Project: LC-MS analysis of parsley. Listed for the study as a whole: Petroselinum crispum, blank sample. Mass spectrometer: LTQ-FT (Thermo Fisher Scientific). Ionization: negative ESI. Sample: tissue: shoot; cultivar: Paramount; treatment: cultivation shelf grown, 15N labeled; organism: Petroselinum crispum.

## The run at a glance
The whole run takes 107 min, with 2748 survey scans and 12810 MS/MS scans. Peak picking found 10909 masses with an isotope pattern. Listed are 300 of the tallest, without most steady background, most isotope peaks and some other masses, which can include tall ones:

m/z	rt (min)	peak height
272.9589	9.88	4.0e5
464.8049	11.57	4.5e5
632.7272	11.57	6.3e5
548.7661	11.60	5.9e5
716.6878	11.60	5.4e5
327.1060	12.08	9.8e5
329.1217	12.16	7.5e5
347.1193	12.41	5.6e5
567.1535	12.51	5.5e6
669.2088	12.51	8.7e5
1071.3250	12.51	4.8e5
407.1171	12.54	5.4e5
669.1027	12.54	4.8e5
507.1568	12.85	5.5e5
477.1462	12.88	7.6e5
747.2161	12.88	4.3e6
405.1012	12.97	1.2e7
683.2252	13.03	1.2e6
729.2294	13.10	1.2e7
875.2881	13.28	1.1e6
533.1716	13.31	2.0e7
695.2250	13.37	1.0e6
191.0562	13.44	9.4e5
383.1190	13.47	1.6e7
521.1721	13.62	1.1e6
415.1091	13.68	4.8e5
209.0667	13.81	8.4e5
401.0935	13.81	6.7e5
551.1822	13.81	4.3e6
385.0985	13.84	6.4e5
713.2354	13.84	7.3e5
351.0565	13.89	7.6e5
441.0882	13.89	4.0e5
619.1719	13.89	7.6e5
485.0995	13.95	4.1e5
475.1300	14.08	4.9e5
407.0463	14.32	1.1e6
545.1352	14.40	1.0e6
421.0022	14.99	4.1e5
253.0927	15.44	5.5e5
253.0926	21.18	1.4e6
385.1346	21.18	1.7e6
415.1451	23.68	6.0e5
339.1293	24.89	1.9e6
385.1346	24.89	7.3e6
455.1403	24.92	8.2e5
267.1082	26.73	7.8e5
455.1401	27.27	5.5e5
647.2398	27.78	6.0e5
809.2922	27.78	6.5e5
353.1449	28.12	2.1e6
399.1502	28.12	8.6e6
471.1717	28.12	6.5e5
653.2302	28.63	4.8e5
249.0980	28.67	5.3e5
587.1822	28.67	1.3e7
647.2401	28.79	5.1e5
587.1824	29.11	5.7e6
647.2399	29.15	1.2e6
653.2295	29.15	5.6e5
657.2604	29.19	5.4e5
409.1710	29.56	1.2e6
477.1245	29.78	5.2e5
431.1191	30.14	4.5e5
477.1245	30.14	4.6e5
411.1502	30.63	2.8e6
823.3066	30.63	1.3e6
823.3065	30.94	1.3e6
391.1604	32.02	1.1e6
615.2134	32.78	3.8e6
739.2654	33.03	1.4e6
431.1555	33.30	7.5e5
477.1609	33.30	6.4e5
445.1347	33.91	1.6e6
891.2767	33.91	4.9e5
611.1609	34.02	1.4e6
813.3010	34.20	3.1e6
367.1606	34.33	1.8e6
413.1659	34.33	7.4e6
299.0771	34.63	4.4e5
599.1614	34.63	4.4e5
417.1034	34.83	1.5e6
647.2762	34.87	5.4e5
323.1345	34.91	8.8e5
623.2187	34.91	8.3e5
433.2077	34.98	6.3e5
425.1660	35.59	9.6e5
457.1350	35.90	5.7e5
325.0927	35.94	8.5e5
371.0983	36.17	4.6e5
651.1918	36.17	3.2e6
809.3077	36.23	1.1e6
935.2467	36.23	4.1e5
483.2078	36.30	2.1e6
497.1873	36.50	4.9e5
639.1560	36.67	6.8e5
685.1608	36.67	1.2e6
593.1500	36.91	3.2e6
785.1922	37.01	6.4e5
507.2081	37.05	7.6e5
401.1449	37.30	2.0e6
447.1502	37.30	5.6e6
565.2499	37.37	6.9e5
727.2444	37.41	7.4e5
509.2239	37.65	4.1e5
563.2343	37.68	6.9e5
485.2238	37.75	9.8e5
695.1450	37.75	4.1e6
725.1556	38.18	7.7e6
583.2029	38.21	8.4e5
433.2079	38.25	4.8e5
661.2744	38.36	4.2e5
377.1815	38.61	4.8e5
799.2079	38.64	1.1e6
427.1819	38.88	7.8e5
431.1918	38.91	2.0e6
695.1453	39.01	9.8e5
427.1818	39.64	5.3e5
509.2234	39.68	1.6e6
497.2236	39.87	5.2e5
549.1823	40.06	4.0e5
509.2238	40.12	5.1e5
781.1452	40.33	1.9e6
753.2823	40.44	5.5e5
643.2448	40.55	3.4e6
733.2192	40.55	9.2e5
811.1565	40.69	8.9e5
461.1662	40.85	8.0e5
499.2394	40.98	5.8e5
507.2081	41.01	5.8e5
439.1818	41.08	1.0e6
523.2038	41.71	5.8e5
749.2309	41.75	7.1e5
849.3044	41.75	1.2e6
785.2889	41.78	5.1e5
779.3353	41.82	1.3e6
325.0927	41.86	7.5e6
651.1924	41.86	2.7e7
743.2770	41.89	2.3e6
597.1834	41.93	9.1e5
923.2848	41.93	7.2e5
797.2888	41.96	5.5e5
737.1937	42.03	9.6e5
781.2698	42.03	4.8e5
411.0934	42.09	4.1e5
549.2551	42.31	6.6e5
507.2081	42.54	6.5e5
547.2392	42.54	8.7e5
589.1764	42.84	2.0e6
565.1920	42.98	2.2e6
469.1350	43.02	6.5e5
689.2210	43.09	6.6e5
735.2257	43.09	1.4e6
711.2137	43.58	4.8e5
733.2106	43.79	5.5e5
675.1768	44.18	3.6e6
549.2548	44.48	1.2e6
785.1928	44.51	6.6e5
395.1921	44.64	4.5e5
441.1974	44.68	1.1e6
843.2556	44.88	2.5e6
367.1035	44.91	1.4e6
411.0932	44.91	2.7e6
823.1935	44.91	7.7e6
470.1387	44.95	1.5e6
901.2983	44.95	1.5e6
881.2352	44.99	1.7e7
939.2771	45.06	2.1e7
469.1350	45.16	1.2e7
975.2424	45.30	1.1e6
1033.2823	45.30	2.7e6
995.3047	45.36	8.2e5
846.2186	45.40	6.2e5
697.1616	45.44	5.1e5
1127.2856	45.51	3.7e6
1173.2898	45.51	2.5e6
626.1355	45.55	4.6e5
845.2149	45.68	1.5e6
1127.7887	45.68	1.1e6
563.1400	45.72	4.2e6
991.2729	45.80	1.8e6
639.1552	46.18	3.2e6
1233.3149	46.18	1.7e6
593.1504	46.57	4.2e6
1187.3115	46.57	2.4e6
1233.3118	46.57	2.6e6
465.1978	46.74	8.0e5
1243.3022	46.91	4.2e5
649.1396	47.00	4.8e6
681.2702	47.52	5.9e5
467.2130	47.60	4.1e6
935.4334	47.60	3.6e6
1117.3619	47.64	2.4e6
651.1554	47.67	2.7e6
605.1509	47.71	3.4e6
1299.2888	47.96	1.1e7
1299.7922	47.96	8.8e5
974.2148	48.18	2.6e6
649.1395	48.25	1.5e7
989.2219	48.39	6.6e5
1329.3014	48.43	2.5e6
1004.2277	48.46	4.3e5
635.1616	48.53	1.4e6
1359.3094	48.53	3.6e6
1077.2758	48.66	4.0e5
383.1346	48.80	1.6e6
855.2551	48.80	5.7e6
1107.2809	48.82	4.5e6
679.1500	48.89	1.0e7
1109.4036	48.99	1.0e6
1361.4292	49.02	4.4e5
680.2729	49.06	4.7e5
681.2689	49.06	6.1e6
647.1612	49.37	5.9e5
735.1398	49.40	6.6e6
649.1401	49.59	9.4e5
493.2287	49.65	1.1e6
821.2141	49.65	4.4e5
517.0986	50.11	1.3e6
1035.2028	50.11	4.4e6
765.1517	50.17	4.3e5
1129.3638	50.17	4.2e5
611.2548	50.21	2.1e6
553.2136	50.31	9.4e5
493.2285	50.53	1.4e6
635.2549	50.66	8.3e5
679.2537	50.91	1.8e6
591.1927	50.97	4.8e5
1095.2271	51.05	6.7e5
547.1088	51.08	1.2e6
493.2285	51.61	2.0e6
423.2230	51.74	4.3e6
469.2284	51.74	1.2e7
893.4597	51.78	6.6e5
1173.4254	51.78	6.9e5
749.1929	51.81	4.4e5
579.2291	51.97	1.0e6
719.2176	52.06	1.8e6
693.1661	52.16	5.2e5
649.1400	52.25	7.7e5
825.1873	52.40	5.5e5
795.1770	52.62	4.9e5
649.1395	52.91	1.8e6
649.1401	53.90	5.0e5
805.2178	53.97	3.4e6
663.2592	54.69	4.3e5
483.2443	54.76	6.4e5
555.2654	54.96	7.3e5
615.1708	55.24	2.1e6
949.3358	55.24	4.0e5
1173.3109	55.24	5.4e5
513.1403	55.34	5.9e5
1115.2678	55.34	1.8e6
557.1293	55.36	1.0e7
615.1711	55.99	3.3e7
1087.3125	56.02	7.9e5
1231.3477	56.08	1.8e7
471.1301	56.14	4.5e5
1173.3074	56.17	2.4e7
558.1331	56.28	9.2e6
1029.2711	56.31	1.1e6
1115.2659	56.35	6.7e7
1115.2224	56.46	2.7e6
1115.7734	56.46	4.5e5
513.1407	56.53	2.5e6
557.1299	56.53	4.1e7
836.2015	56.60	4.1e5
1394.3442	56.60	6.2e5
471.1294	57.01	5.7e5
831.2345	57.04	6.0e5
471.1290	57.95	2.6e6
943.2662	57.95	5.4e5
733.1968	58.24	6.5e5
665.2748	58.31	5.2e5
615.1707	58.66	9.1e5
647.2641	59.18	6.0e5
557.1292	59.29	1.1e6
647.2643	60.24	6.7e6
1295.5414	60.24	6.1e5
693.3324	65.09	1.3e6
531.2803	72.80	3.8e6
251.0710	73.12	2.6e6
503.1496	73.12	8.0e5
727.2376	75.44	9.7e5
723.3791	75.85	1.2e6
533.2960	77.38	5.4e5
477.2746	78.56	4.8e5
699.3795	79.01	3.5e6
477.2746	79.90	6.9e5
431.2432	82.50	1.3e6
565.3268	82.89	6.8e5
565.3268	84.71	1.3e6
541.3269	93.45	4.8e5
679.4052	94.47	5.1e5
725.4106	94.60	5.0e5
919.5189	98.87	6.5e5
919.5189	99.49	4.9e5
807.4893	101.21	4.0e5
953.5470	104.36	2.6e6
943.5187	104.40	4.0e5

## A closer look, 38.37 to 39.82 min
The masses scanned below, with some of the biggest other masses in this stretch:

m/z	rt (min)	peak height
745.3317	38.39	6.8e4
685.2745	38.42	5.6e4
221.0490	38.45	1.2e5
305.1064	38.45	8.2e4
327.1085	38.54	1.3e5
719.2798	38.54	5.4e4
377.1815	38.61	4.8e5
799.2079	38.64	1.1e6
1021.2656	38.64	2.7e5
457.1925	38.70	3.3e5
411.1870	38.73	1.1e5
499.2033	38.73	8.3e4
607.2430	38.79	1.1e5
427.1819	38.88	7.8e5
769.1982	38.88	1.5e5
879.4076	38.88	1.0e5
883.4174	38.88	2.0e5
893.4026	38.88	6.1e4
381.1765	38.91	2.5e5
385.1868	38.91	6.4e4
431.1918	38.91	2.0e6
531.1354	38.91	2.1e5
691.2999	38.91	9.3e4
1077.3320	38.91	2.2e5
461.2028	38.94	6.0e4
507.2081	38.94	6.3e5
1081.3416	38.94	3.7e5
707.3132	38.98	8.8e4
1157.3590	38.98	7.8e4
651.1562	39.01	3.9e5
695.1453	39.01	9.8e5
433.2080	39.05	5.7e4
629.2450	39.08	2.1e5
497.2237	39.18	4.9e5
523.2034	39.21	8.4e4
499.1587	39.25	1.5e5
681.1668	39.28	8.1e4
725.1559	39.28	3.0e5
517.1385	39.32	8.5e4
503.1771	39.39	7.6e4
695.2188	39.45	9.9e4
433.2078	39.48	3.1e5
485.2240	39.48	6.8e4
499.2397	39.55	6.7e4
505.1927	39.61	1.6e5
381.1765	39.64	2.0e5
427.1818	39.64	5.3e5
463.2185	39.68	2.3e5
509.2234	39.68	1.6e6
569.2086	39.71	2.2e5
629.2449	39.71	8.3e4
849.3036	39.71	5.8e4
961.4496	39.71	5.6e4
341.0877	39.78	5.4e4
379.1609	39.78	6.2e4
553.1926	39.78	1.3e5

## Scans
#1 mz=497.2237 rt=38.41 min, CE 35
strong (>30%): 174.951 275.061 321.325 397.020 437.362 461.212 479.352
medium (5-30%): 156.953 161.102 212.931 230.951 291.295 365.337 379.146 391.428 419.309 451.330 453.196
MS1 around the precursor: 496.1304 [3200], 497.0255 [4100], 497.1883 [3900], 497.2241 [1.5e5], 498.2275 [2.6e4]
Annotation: Ion formula probably C21H37O13-. Some main peaks are unassigned, so the spectrum may be mixed.

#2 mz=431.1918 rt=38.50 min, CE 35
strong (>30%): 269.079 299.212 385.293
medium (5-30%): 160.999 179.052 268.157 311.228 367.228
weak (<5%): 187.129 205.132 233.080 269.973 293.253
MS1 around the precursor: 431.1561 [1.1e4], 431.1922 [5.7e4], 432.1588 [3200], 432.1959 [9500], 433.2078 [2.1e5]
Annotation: Ion formula probably C20H31O10-. This scan alone may not settle the call. Some main peaks are unassigned, so the spectrum may be mixed.

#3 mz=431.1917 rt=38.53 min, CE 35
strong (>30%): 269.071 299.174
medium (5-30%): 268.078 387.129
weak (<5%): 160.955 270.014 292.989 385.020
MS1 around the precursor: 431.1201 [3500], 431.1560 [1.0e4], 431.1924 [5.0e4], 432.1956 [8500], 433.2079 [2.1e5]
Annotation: Ion formula probably C20H31O10-. This scan alone may not settle the call. Some main peaks are unassigned, so the spectrum may be mixed.

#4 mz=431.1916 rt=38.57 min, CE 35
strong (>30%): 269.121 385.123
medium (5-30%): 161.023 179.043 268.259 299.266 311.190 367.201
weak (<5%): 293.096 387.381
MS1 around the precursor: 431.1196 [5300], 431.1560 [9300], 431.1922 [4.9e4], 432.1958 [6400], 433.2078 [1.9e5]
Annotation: Ion formula probably C20H31O10-. This scan alone may not settle the call.

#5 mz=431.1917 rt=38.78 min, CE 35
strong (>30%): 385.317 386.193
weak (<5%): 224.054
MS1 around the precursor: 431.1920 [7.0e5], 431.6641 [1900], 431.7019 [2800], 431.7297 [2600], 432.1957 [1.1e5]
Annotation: Ion formula probably C20H31O10-. This scan alone may not settle the call.

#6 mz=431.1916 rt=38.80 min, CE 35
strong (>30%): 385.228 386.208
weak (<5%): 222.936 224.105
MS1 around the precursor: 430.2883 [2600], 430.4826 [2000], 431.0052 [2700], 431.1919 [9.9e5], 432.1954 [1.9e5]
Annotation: Ion formula probably C20H31O10-. This scan alone may not settle the call. Some main peaks are unassigned, so the spectrum may be mixed.

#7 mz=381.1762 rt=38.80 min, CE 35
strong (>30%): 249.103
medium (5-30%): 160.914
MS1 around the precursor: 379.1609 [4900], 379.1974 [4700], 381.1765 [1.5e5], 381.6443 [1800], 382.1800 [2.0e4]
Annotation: Ranked ion formulas (unconfirmed): C17H25N4O6- 0.08.

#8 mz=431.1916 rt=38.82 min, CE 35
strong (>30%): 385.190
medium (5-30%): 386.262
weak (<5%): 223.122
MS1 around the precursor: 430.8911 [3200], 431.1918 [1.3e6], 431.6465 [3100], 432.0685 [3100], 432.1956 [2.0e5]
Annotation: Ion formula probably C20H31O10-. This scan alone may not settle the call.

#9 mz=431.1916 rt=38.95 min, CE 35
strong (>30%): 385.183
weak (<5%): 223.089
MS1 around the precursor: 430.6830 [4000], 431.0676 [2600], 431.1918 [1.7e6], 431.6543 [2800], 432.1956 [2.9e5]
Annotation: Ion formula probably C20H31O10-. This scan alone may not settle the call.

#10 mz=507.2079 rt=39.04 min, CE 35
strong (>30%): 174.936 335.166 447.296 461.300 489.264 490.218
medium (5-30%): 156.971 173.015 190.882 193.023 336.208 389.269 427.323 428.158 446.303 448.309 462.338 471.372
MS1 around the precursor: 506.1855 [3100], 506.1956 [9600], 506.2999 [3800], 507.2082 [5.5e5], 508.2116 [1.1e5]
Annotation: Ion formula probably C22H35O13-. This scan alone may not settle the call. Some main peaks are unassigned, so the spectrum may be mixed.

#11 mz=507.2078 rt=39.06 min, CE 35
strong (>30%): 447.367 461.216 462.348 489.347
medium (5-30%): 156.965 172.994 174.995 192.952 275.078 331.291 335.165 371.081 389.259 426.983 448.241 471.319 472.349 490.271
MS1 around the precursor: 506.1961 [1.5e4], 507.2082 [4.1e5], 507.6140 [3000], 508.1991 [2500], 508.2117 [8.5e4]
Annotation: Ion formula probably C22H35O13-. This scan alone may not settle the call. Some main peaks are unassigned, so the spectrum may be mixed.

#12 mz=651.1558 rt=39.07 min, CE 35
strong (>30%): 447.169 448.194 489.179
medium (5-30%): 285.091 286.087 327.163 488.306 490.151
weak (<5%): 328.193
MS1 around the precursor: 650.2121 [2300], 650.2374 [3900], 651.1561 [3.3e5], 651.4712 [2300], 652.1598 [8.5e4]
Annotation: Ranked ion formulas (unconfirmed): C23H32N4O16P- 0.15.

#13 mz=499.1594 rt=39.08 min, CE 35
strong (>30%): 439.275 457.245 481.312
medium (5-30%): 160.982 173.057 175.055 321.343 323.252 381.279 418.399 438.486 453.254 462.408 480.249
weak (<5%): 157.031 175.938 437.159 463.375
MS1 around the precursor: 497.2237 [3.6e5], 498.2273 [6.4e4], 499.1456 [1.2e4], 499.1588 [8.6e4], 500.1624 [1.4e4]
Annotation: Precursor loses C12H20O10 to 175.055.

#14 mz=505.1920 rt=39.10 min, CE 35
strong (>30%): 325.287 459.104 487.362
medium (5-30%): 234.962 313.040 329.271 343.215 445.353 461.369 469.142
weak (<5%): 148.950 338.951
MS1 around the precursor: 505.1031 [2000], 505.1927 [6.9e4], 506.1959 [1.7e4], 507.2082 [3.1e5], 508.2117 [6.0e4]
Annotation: Ion formula probably C22H33O13-. This scan alone may not settle the call. Some main peaks are unassigned, so the spectrum may be mixed.

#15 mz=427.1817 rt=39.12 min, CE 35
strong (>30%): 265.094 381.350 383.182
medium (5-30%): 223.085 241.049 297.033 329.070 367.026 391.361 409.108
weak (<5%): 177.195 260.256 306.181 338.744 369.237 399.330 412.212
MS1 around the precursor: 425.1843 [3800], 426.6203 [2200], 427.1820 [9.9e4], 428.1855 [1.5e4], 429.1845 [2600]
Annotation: Ion formula probably C17H31O12-. Some main peaks are unassigned, so the spectrum may be mixed.

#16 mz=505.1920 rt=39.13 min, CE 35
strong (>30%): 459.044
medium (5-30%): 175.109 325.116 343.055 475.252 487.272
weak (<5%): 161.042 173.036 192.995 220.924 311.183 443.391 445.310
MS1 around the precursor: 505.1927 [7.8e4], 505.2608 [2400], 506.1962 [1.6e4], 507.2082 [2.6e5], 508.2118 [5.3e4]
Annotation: Ion formula probably C22H33O13-. This scan alone may not settle the call. Some main peaks are unassigned, so the spectrum may be mixed.

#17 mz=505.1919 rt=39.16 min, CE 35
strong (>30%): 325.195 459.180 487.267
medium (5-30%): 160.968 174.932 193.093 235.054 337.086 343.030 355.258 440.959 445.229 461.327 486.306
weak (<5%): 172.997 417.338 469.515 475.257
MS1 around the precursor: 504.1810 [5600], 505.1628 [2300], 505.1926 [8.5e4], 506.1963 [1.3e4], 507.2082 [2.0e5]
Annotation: Ion formula probably C22H33O13-.

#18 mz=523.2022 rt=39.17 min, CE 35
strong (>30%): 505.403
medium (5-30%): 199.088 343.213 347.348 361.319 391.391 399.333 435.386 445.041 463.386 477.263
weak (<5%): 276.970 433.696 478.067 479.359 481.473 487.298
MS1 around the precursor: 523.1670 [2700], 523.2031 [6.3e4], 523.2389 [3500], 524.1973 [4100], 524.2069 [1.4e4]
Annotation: Ion formula probably C22H35O14-. Another ion of the same compound would help confirm this. Some main peaks are unassigned, so the spectrum may be mixed.

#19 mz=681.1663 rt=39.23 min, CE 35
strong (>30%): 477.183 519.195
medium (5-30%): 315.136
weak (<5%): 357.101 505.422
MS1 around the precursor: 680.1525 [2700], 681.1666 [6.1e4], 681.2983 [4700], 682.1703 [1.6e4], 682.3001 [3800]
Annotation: Ion formula probably C30H33O18-. This scan alone may not settle the call. Some main peaks are unassigned, so the spectrum may be mixed.

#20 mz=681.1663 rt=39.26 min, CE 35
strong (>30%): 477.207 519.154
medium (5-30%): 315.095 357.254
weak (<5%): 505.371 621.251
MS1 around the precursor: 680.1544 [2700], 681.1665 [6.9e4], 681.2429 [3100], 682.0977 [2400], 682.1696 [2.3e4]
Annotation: Ion formula probably C30H33O18-. This scan alone may not settle the call. Some main peaks are unassigned, so the spectrum may be mixed.

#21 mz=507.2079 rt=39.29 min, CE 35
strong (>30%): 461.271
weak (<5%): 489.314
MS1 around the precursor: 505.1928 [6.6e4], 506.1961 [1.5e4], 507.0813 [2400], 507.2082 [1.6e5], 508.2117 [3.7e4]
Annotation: Ion formula probably C22H35O13-. This scan alone may not settle the call. Some main peaks are unassigned, so the spectrum may be mixed.

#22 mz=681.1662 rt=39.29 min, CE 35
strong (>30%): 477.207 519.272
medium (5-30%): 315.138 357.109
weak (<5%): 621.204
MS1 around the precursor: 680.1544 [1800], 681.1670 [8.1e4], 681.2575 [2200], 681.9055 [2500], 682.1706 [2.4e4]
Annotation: Ion formula probably C30H33O18-. This scan alone may not settle the call. Some main peaks are unassigned, so the spectrum may be mixed.

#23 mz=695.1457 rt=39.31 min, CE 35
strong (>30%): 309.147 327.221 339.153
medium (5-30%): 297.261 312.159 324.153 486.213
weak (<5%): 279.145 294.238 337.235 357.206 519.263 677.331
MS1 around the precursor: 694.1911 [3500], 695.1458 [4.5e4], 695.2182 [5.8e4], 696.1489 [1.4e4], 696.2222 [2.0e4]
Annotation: Ion formula probably C30H31O19-. This scan alone may not settle the call. Some main peaks are unassigned, so the spectrum may be mixed. The spectrum may be mixed.

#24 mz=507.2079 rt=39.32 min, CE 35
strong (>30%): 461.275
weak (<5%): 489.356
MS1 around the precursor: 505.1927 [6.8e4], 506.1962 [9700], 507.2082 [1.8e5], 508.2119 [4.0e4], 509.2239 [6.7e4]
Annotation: Ion formula probably C22H35O13-. This scan alone may not settle the call. Some main peaks are unassigned, so the spectrum may be mixed.

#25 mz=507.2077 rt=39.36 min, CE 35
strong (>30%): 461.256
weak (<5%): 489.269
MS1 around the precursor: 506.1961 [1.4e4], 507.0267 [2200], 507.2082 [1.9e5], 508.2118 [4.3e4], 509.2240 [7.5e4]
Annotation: Ion formula probably C22H35O13-. This scan alone may not settle the call. Some main peaks are unassigned, so the spectrum may be mixed.

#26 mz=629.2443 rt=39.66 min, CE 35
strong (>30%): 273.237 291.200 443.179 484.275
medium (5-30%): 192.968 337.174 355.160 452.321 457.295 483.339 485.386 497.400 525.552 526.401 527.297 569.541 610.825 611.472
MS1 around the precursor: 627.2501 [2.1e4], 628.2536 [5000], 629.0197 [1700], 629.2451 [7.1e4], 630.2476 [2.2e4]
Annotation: Ranked ion formulas (unconfirmed): C34H37N4O6S- 0.10.

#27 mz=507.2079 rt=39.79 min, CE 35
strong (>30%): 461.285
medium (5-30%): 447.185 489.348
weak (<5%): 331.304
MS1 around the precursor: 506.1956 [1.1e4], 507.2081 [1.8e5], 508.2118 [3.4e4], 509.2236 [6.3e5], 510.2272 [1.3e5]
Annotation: Ion formula probably C22H35O13-. Another ion of the same compound would help confirm this. Some main peaks are unassigned, so the spectrum may be mixed.

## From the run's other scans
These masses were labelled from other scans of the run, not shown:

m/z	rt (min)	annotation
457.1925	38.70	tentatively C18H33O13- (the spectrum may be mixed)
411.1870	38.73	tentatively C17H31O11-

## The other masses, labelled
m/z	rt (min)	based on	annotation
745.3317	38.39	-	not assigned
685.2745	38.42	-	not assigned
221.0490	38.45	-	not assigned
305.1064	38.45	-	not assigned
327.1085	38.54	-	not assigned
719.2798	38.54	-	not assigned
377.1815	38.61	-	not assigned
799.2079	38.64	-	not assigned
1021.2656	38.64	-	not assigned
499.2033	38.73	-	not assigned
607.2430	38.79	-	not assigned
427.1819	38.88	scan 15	tentatively C17H31O12- (the spectrum may be mixed)
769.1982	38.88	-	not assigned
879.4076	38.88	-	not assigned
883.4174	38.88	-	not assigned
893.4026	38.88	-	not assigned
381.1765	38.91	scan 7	not assigned
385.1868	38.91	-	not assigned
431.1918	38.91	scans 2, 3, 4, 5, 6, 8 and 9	tentatively C20H31O10- (the spectrum may be mixed)
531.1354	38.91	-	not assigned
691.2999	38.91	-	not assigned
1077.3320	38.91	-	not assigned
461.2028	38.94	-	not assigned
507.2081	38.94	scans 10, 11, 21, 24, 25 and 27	tentatively C22H35O13- (the spectrum may be mixed)
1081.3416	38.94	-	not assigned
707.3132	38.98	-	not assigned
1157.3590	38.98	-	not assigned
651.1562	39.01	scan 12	not assigned
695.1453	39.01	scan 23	tentatively C30H31O19- (the spectrum may be mixed)
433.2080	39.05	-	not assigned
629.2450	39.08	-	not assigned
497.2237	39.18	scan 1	tentatively C21H37O13- (the spectrum may be mixed)
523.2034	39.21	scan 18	tentatively C22H35O14- (the spectrum may be mixed)
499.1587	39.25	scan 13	not assigned
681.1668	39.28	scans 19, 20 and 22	tentatively C30H33O18- (the spectrum may be mixed)
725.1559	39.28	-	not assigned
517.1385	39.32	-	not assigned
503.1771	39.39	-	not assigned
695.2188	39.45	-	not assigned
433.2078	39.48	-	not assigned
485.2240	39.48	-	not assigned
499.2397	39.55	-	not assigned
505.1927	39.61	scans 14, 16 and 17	tentatively C22H33O13- (the spectrum may be mixed)
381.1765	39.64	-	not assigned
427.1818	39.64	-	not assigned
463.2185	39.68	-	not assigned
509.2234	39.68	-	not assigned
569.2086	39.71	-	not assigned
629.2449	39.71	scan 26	not assigned
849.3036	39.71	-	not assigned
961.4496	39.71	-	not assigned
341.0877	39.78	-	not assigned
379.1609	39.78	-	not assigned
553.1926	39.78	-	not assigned